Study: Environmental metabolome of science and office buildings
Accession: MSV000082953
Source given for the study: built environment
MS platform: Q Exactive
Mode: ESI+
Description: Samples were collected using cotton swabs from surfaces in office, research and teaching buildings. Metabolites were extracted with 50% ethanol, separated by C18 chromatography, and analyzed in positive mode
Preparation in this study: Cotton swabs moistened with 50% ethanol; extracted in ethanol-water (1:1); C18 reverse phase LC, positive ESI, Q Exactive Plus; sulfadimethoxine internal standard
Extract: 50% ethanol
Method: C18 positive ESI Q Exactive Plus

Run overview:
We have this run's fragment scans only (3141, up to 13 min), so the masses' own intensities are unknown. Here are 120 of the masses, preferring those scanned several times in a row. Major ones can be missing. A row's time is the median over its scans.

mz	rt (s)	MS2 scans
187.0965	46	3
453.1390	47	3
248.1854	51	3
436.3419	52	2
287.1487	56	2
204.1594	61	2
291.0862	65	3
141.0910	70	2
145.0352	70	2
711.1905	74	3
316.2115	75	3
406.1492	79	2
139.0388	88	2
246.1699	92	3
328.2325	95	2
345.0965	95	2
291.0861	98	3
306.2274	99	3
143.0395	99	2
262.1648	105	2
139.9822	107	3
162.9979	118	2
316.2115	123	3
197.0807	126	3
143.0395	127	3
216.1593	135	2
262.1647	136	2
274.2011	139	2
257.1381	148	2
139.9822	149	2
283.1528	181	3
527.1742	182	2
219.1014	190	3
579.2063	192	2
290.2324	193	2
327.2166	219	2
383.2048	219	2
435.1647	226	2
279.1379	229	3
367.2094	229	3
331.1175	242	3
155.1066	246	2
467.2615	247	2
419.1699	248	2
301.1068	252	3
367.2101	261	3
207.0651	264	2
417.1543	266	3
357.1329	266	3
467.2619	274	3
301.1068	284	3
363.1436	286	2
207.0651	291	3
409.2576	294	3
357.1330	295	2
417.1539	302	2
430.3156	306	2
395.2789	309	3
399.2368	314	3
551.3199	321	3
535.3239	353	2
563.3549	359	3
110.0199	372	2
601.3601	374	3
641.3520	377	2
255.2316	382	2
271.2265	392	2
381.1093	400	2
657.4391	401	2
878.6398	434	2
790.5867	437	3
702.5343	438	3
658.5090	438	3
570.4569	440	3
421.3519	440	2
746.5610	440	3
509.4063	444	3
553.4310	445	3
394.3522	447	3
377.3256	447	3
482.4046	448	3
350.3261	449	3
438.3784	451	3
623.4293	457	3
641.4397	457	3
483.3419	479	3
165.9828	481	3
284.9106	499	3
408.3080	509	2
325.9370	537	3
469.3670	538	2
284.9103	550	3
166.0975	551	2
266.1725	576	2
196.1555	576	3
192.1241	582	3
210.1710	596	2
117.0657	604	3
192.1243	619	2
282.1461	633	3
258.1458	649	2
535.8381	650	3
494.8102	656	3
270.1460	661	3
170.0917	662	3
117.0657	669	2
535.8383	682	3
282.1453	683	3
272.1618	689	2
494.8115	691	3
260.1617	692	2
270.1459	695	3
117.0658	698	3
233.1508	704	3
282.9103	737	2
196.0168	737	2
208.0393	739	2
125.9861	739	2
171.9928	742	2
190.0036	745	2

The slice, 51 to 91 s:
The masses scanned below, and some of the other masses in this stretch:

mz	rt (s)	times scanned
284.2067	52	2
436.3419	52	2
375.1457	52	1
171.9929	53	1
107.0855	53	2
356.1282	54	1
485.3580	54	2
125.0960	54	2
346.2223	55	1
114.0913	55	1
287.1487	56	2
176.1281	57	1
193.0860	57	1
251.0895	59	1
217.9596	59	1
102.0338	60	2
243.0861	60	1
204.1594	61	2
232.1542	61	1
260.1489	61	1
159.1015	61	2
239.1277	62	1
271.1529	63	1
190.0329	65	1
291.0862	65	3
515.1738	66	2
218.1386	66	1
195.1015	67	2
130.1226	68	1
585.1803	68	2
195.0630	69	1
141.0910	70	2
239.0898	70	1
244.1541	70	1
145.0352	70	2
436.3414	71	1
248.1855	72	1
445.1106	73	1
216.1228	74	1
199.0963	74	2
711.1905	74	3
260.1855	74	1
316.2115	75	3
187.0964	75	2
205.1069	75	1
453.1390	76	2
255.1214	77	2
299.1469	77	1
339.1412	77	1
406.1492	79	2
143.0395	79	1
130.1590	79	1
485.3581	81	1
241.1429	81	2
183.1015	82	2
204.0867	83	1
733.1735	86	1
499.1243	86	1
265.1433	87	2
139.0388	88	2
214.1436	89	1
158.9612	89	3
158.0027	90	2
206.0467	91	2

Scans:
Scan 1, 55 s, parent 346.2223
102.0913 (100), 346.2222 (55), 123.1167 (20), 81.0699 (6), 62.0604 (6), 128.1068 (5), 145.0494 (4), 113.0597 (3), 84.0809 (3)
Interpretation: Ion formula C17H32NO6+; adduct and structure open.
Fragment ions: 62.0604 C2H8NO+ | 81.0699 C6H9+ | 102.0913 C5H12NO+ | 123.1167 C9H15+ | 128.1068 C7H14NO+ | 346.2222 precursor

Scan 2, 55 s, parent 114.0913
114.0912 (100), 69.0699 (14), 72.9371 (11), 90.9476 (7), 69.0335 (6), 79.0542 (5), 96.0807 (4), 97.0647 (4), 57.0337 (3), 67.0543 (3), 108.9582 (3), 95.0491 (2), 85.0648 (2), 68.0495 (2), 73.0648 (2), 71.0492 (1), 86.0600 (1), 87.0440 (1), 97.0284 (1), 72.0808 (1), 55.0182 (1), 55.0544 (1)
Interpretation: Ion formula C6H12NO+; adduct and structure open.
Fragment ions: 55.0182 C3H3O+ loss of C3H9N | 55.0544 C4H7+ loss of C2H5NO | 57.0337 C3H5O+ loss of C3H7N | 67.0543 C5H7+ loss of CH5NO | 68.0495 C4H6N+ loss of C2H6O | 69.0335 C4H5O+ loss of C2H7N | 69.0699 C5H9+ loss of CH3NO | 71.0492 C4H7O+ loss of C2H5N | 72.0808 C4H10N+ loss of C2H2O | 73.0648 C4H9O+ loss of C2H3N | 79.0542 C6H7+ loss of H2O + NH3 | 85.0648 C5H9O+ loss of CH3N | 86.0600 C4H8NO+ loss of C2H4 | 96.0807 C6H10N+ loss of H2O | 97.0647 C6H9O+ loss of NH3 | 114.0912 precursor

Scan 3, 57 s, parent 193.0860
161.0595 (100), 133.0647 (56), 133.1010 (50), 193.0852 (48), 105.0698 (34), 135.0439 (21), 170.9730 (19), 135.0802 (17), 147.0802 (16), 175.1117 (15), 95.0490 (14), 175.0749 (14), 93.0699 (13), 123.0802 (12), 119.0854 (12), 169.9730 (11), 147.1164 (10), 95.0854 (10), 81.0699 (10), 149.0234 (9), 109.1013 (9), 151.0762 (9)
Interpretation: Ion formula C11H13O3+; adduct and structure open.
Fragment ions: 81.0699 C6H9+ | 93.0699 C7H9+ | 95.0490 C6H7O+ loss of C5H6O2 | 95.0854 C7H11+ loss of C4H2O3 | 105.0698 C8H9+ loss of C3H4O3 | 109.1013 C8H13+ loss of C3O3 | 119.0854 C9H11+ loss of C2H2O3 | 123.0802 C8H11O+ loss of C3H2O2 | 133.0647 C9H9O+ loss of C2H4O2 | 135.0439 C8H7O2+ loss of C3H6O | 135.0802 C9H11O+ loss of C2H2O2 | 147.0802 C10H11O+ loss of CH2O2 | 149.0234 C8H5O3+ loss of C3H8 | 161.0595 C10H9O2+ loss of CH4O | 175.0749 C11H11O2+ loss of H2O | 193.0852 precursor

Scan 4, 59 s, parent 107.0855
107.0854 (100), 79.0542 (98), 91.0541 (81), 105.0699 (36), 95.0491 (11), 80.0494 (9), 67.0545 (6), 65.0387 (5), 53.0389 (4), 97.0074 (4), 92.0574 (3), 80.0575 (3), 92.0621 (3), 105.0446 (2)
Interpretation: Ion formula C8H11+; adduct and structure open.
Fragment ions: 53.0389 C4H5+ loss of C4H6 | 65.0387 C5H5+ loss of C3H6 | 67.0545 C5H7+ loss of C3H4 | 79.0542 C6H7+ loss of C2H4 | 91.0541 C7H7+ loss of CH4 | 107.0854 precursor

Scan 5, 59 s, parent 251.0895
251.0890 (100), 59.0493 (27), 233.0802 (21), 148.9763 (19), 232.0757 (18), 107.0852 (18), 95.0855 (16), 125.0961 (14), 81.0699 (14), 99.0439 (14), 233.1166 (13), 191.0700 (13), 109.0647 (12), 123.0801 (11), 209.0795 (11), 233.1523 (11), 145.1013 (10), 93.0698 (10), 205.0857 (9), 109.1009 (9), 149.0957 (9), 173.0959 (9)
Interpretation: Ion formula C16H12NO2+; adduct and structure open. The selected precursor is its M+1 isotope peak.

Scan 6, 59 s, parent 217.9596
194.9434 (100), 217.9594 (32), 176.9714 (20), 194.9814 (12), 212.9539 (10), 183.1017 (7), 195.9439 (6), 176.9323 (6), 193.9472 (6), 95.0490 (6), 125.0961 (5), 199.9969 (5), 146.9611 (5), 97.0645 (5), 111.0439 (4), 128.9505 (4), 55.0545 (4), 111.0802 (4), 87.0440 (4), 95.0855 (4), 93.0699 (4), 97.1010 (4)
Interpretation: Likely inorganic or metal-containing ion.

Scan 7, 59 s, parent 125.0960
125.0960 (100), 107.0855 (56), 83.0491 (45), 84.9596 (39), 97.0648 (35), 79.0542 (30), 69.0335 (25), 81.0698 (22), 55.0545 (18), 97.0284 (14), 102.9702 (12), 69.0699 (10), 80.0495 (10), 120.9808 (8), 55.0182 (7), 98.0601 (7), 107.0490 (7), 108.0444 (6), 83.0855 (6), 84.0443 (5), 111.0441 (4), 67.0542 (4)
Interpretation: Ion formula C8H13O+; adduct and structure open. Possibly formed in the source.
Fragment ions: 55.0182 C3H3O+ loss of C5H10 | 55.0545 C4H7+ loss of C4H6O | 67.0542 C5H7+ loss of C3H6O | 69.0335 C4H5O+ loss of C4H8 | 69.0699 C5H9+ loss of C3H4O | 79.0542 C6H7+ loss of C2H6O | 81.0698 C6H9+ loss of C2H4O | 83.0491 C5H7O+ loss of C3H6 | 83.0855 C6H11+ loss of C2H2O | 97.0648 C6H9O+ loss of C2H4 | 107.0855 C8H11+ loss of H2O

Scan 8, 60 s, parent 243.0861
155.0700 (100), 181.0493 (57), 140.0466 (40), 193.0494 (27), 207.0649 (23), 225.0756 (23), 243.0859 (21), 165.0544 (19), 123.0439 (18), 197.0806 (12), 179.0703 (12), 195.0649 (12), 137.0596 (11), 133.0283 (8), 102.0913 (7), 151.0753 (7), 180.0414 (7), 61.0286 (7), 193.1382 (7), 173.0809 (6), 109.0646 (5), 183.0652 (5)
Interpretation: Ion C11H15O6+, likely [M+H]+ of C11H14O6; structure open. Likely class: Organooxygen compounds.
Chance of each structure for C11H14O6 [M+H]+: 2,3-dihydroxy-1-(4-hydroxy-3,5-dimethoxyphenyl)propan-1-one, COc1cc(C(=O)C(O)CO)cc(OC)c1O, p=48% | methyl 2-hydroxy-2-(4-hydroxy-3,5-dimethoxyphenyl)acetate, COC(=O)C(O)c1cc(OC)c(O)c(OC)c1, p=4% | something else, p=48%
Fragment ions: 61.0286 C2H5O2+ | 109.0646 C7H9O+ | 123.0439 C7H7O2+ | 133.0283 C8H5O2+ | 137.0596 C8H9O2+ | 140.0466 C7H8O3+• | 151.0753 C9H11O2+ loss of C2H4O4 | 155.0700 C8H11O3+ loss of C3H4O3 | 165.0544 C9H9O3+ loss of C2H6O3 | 173.0809 C8H13O4+ loss of C3H2O2 | 179.0703 C10H11O3+ loss of CH2O2 + H2O | 181.0493 C9H9O4+ loss of C2H6O2 | 183.0652 C9H11O4+ loss of C2H4O2 | 193.0494 C10H9O4+ | 195.0649 C10H11O4+ loss of CH4O2 | 197.0806 C10H13O4+ loss of CH2O2 | 207.0649 C11H11O4+ loss of 2 H2O | 225.0756 C11H13O5+ loss of H2O | 243.0859 precursor

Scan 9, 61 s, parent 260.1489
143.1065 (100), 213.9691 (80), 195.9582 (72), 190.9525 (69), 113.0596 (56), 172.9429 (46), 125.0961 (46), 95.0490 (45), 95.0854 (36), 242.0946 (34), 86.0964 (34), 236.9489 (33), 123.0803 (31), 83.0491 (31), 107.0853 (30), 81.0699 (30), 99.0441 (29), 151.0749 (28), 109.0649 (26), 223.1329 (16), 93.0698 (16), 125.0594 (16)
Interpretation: Best ion formula, uncertain: C12H22NO5+.
Fragment ions: 81.0699 C6H9+ | 83.0491 C5H7O+ | 93.0698 C7H9+ | 95.0490 C6H7O+ | 95.0854 C7H11+ | 99.0441 C5H7O2+ | 107.0853 C8H11+ | 109.0649 C7H9O+ | 113.0596 C6H9O2+ | 123.0803 C8H11O+ | 125.0594 C7H9O2+ | 143.1065 C8H15O2+ | 151.0749 C9H11O2+

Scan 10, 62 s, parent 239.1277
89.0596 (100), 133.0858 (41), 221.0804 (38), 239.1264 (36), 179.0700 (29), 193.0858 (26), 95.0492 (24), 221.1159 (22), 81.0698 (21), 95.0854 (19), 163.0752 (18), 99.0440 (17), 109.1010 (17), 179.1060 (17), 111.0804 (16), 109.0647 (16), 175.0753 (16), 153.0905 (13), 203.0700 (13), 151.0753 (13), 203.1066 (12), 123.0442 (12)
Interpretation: Ion C13H19O4+, likely [M+H]+ of C13H18O4; structure open.
Fragment ions: 81.0698 C6H9+ | 89.0596 C4H9O2+ | 95.0492 C6H7O+ | 95.0854 C7H11+ | 99.0440 C5H7O2+ | 109.0647 C7H9O+ | 109.1010 C8H13+ | 111.0804 C7H11O+ | 123.0442 C7H7O2+ | 133.0858 C6H13O3+ | 151.0753 C9H11O2+ loss of C4H8O2 | 153.0905 C9H13O2+ loss of C4H6O2 | 163.0752 C10H11O2+ loss of C3H8O2 | 175.0753 C11H11O2+ | 179.0700 C10H11O3+ loss of C3H8O | 179.1060 C11H15O2+ loss of C2H4O2 | 193.0858 C11H13O3+ loss of C2H6O | 203.1066 C13H15O2+ loss of 2 H2O | 239.1264 precursor

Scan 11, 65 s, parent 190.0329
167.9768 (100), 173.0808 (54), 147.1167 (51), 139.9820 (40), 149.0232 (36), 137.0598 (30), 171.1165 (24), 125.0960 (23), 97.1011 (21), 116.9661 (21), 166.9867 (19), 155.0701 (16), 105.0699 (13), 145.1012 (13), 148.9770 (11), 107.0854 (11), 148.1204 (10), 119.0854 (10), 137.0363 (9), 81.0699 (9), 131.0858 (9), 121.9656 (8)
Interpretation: No confident match or formula.

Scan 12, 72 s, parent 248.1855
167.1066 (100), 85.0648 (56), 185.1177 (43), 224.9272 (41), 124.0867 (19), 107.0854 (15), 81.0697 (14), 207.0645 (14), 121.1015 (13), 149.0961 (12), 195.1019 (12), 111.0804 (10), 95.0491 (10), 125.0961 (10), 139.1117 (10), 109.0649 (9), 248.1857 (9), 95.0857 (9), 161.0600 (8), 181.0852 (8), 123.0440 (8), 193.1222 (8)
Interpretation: Ion C12H26NO4+, likely [M+NH4]+ of C12H22O4; structure open.
Fragment ions: 81.0697 C6H9+ | 85.0648 C5H9O+ | 95.0491 C6H7O+ | 95.0857 C7H11+ | 107.0854 C8H11+ | 109.0649 C7H9O+ | 111.0804 C7H11O+ | 121.1015 C9H13+ | 123.0440 C7H7O2+ | 139.1117 C9H15O+ | 149.0961 C10H13O+ | 167.1066 C10H15O2+ | 185.1177 C10H17O3+ | 248.1857 precursor

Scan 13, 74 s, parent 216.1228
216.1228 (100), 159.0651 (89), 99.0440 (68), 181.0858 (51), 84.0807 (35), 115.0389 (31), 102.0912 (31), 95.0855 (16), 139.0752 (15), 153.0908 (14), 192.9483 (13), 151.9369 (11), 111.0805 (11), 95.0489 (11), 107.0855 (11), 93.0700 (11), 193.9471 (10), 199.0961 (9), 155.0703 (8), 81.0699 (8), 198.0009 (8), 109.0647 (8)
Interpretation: Ion formula C10H18NO4+; adduct and structure open.
Fragment ions: 81.0699 C6H9+ | 93.0700 C7H9+ | 95.0489 C6H7O+ | 95.0855 C7H11+ | 99.0440 C5H7O2+ | 107.0855 C8H11+ | 109.0647 C7H9O+ | 111.0805 C7H11O+ | 115.0389 C5H7O3+ | 139.0752 C8H11O2+ loss of C2H7NO2 | 153.0908 C9H13O2+ loss of CH5NO2 | 155.0703 C8H11O3+ loss of C2H7NO | 159.0651 C7H11O4+ loss of C3H7N | 181.0858 C10H13O3+ loss of H2O + NH3 | 199.0961 C10H15O4+ loss of NH3 | 216.1228 precursor

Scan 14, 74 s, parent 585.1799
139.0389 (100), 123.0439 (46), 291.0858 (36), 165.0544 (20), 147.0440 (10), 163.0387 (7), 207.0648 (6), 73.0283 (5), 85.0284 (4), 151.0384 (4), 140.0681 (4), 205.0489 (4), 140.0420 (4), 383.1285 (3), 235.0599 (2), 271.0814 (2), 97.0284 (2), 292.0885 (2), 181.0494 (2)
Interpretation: Ion C26H33O15+, likely [M+H]+ of C26H32O15; structure open. Likely class: Flavonoids.
Fragment ions: 73.0283 C3H5O2+ | 85.0284 C4H5O2+ | 123.0439 C7H7O2+ | 139.0389 C7H7O3+ | 147.0440 C9H7O2+ | 151.0384 C8H7O3+ | 163.0387 C9H7O3+ | 165.0544 C9H9O3+ | 207.0648 C11H11O4+ | 291.0858 C15H15O6+

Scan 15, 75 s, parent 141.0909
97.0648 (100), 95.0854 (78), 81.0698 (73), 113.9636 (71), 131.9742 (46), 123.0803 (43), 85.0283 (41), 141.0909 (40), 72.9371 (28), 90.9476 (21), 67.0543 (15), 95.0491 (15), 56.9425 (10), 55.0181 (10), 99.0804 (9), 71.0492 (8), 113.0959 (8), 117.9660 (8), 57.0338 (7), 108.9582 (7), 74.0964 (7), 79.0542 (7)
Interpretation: Ion C8H13O2+, likely [M+H]+ of C8H12O2; structure open.
Fragment ions: 55.0181 C3H3O+ loss of C5H10O | 57.0338 C3H5O+ loss of C5H8O | 67.0543 C5H7+ loss of C3H6O2 | 71.0492 C4H7O+ loss of C4H6O | 79.0542 C6H7+ loss of C2H6O2 | 81.0698 C6H9+ loss of C2H4O2 | 85.0283 C4H5O2+ loss of C4H8 | 95.0491 C6H7O+ loss of C2H6O | 95.0854 C7H11+ loss of CH2O2 | 97.0648 C6H9O+ loss of C2H4O | 99.0804 C6H11O+ loss of C2H2O | 113.0959 C7H13O+ loss of CO | 123.0803 C8H11O+ loss of H2O | 141.0909 precursor

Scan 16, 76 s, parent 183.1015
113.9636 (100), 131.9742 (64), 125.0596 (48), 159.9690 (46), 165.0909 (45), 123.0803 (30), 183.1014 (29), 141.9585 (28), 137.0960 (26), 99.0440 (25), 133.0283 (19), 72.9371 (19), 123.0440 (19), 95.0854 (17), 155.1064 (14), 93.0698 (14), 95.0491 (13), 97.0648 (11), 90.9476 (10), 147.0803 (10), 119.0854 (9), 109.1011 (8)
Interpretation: Ion C10H15O3+, likely [M+H]+ of C10H14O3; structure open.

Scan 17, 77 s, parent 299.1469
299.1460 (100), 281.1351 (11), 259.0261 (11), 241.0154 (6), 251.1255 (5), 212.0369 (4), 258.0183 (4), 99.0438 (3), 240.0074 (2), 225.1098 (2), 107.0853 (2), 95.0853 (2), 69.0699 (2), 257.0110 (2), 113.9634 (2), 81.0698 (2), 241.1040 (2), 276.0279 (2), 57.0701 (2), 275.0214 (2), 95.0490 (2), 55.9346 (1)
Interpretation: Best ion formula, uncertain: C13H24NaO6+. This scan alone may not settle the call.
Fragment ions: 57.0701 C4H9+ | 69.0699 C5H9+ | 81.0698 C6H9+ | 95.0490 C6H7O+ | 95.0853 C7H11+ | 99.0438 C5H7O2+ | 107.0853 C8H11+ | 225.1098 C10H18NaO4+ loss of C3H6O2 | 241.1040 C10H18NaO5+ loss of C3H6O | 251.1255 C12H20NaO4+ loss of CH4O2 | 281.1351 C13H22NaO5+ loss of H2O | 299.1460 precursor

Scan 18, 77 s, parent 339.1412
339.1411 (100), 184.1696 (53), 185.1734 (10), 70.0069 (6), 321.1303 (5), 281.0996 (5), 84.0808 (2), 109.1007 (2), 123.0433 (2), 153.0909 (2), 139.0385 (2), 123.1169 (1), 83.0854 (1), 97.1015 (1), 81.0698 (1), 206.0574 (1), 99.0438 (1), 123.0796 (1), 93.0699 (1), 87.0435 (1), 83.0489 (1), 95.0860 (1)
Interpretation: Best ion formula, uncertain: C15H24NaO7+. Another ion of the same compound would help confirm this.

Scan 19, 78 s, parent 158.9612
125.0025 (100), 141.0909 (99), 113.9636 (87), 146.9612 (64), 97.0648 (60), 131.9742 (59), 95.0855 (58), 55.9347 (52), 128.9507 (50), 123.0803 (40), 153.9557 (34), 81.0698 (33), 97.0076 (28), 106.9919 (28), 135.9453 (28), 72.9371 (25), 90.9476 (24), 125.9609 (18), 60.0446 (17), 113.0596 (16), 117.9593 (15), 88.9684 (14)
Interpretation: Probably not a sample metabolite as such: iron adduct ion, FeC3H5NO3+.

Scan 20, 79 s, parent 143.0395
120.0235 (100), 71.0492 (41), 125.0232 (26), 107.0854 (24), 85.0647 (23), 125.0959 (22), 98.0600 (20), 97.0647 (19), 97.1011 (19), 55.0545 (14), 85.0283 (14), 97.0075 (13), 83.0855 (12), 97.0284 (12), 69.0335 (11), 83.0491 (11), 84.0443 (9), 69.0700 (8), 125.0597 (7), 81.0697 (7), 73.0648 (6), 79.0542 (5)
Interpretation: Small ions: 98.0600 C5H8NO+, 97.0647 C6H9O+, 84.0443 C4H6NO+, 83.0491 C5H7O+, 81.0697 C6H9+, 79.0542 C6H7+, 71.0492 C4H7O+, 69.0700 C5H9+, 69.0335 C4H5O+.

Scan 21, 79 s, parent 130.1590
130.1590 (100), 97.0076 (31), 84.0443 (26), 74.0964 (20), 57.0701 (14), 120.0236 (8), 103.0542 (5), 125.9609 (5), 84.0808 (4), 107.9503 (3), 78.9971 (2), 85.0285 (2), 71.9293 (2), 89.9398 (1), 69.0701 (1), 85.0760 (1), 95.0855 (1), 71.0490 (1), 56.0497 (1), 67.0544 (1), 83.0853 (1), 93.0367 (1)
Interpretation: Best ion formula, uncertain: C8H20N+.

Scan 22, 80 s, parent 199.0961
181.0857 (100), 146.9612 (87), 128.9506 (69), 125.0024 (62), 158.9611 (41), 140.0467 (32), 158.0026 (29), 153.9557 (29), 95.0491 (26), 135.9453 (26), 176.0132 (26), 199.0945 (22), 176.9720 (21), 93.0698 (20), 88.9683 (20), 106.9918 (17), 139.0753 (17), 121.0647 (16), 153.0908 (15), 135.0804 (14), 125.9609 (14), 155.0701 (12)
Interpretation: Ion C10H15O4+, likely [M+H]+ of C10H14O4; structure open. Much of the strong signal is not assigned to this ion.

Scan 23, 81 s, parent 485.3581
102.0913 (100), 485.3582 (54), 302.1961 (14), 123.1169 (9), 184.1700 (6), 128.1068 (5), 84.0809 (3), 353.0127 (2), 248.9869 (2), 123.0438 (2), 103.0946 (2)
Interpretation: [M+H]+ of C26H48N2O6, probably CC1(C)CC(OC(=O)CCC(=O)OC2CC(C)(C)N(CCO)C(C)(C)C2)CC(C)(C)N1CCO. Likely class: Piperidines.
Chance of each structure for C26H48N2O6 [M+H]+: CC1(C)CC(OC(=O)CCC(=O)OC2CC(C)(C)N(CCO)C(C)(C)C2)CC(C)(C)N1CCO, p=72% | CCON1C(C)(C)CC(OC(=O)CCC(=O)OC2CC(C)(C)N(OCC)C(C)(C)C2)CC1(C)C, p=4% | something else, p=24%
Fragment ions: 102.0913 C5H12NO+ | 123.1169 C9H15+ | 128.1068 C7H14NO+ | 184.1700 C11H22NO+ (piece *C1CC(C)(C)N(CCO)C(C)(C)C1) | 302.1961 C15H28NO5+ (piece *OC(=O)CCC(=O)OC1CC(C)(C)N(CCO)C(C)(C)C1) | 485.3582 precursor

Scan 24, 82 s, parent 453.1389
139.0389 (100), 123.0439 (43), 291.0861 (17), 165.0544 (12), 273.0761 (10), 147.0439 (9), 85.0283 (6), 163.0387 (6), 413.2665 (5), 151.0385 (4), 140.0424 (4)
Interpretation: Tentatively Catechin 7-O-glucopyranoside, OCC1OC(Oc2cc(O)c3c(c2)OC(c2ccc(O)c(O)c2)C(O)C3)C(O)C(O)C1O or a related isomer (C21H24O11, [M+H]+). Likely class: Flavonoids.
Fragment ions: 85.0283 C4H5O2+ | 123.0439 C7H7O2+ | 139.0389 C7H7O3+ | 147.0439 C9H7O2+ | 151.0385 C8H7O3+ | 163.0387 C9H7O3+ | 165.0544 C9H9O3+ | 273.0761 C15H13O5+ | 291.0861 C15H15O6+

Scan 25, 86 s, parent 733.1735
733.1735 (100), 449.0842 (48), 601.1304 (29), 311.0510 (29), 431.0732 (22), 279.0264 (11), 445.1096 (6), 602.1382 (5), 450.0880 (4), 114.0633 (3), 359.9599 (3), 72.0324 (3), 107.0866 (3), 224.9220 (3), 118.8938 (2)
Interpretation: Ion C35H34NaO16+, likely [M+Na]+ of C35H34O16; structure open. Likely class: Flavonoids.
Chance of each structure for C35H34O16 [M+Na]+: Oc1cc(O)c2c(c1)OC(c1ccc(O)c(O)c1)C(O)C2c1c(O)cc(O)c2c1OC(c1ccc(O)c(O)c1)C(OC1OCC(O)C(O)C1O)C2 (in silico), p=6% | Oc1cc(O)c2c(c1)OC(c1ccc(O)c(O)c1)C(OC1OCC(O)C(O)C1O)C2c1c(O)cc(O)c2c1OC(c1ccc(O)c(O)c1)C(O)C2 (in silico), p=4% | something else, p=90%
Fragment ions: 279.0264 C14H8NaO5+ | 431.0732 C22H16NaO8+ | 445.1096 C20H22NaO10+ | 449.0842 C22H18NaO9+ | 601.1304 C30H26NaO12+ | 602.1382 C30H27NaO12+• | 733.1735 precursor

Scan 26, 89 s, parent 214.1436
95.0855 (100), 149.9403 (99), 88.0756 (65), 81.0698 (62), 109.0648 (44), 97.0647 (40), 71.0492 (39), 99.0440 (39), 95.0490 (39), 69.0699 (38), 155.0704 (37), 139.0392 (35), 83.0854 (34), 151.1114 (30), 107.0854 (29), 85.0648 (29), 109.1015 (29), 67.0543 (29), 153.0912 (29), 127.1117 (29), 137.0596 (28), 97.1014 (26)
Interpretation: Ion formula C11H20NO3+; adduct and structure open.
Fragment ions: 67.0543 C5H7+ | 69.0699 C5H9+ | 71.0492 C4H7O+ | 81.0698 C6H9+ | 83.0854 C6H11+ | 85.0648 C5H9O+ | 95.0490 C6H7O+ | 95.0855 C7H11+ | 97.0647 C6H9O+ | 97.1014 C7H13+ | 99.0440 C5H7O2+ | 107.0854 C8H11+ | 109.0648 C7H9O+ | 109.1015 C8H13+ | 127.1117 C8H15O+ loss of C3H5NO2 | 137.0596 C8H9O2+ | 151.1114 C10H15O+ loss of CH5NO2 | 153.0912 C9H13O2+ loss of C2H7NO | 155.0704 C8H11O3+ loss of C3H9N

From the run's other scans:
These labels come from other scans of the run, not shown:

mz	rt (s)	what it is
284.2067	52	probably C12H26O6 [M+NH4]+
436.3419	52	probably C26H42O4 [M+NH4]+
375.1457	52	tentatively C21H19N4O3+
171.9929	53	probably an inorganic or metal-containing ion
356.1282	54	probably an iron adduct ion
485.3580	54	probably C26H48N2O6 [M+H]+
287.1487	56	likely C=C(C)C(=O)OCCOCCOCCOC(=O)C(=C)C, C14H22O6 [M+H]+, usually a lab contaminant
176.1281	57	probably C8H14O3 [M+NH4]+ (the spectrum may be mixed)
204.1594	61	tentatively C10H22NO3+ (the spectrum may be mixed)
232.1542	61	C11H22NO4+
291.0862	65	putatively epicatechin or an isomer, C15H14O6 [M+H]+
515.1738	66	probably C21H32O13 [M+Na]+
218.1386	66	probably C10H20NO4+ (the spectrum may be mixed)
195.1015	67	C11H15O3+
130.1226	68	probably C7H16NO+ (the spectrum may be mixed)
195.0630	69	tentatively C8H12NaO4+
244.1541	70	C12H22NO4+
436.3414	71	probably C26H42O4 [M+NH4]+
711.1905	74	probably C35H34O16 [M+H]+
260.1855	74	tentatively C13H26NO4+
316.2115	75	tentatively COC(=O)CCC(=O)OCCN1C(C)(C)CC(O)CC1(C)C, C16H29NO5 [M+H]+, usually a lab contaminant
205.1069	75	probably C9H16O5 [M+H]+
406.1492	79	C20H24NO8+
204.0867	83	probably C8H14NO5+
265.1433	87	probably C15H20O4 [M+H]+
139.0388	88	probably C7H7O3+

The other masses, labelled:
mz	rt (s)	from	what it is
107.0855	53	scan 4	C8H11+
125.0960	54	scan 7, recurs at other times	C8H13O+ (perhaps background, or a peak's tail)
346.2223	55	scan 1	C17H32NO6+
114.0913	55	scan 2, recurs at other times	C6H12NO+ (perhaps background, or a peak's tail)
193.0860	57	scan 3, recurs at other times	C11H13O3+ (perhaps background, or a peak's tail)
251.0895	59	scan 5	perhaps an isotope peak of C16H12NO2+
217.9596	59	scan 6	probably an inorganic or metal-containing ion
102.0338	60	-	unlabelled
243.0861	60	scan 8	probably C11H14O6 [M+H]+
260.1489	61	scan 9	tentatively C12H22NO5+
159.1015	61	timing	probably [M+H]+ of the molecule that gives 176.1281 (C8H14O3)
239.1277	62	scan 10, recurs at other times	probably C13H18O4 [M+H]+ (perhaps background, or a peak's tail)
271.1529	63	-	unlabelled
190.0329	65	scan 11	unlabelled
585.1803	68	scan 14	probably C26H32O15 [M+H]+
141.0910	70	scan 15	probably C8H12O2 [M+H]+
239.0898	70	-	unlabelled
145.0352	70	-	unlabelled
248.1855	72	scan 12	probably C12H22O4 [M+NH4]+
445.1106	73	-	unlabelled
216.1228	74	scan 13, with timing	probably [M+NH4]+ of the molecule that gives 199.0963 (C10H14O4)
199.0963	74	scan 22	probably C10H14O4 [M+H]+ (the spectrum may be mixed)
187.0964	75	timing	probably [M+H-H2O]+ of the molecule that gives 205.1069 (C9H16O5)
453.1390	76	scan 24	tentatively Catechin 7-O-glucopyranoside or an isomer, C21H24O11 [M+H]+
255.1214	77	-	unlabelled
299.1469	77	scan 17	tentatively C13H24NaO6+
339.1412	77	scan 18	tentatively C15H24NaO7+
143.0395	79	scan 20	unlabelled
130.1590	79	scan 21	tentatively C8H20N+
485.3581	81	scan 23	likely CC1(C)CC(OC(=O)CCC(=O)OC2CC(C)(C)N(CCO)C(C)(C)C2)CC(C)(C)N1CCO, C26H48N2O6 [M+H]+, usually a lab contaminant
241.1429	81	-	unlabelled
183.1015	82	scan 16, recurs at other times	probably C10H14O3 [M+H]+ (perhaps background, or a peak's tail)
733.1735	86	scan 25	probably C35H34O16 [M+Na]+
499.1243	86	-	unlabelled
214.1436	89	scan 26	C11H20NO3+
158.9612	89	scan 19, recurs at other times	probably an iron adduct ion (perhaps background, or a peak's tail)
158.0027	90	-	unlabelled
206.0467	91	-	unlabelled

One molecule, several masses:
- At 57 s, 2 masses probably come from one molecule, C8H14O3: 176.1281 [M+NH4]+ and 159.1015 [M+H]+.
- At 74 s, 2 masses probably come from one molecule, C10H14O4: 199.0963 [M+H]+ and 216.1228 [M+NH4]+.
- At 75 s, 2 masses probably come from one molecule, C9H16O5: 205.1069 [M+H]+ and 187.0964 [M+H-H2O]+.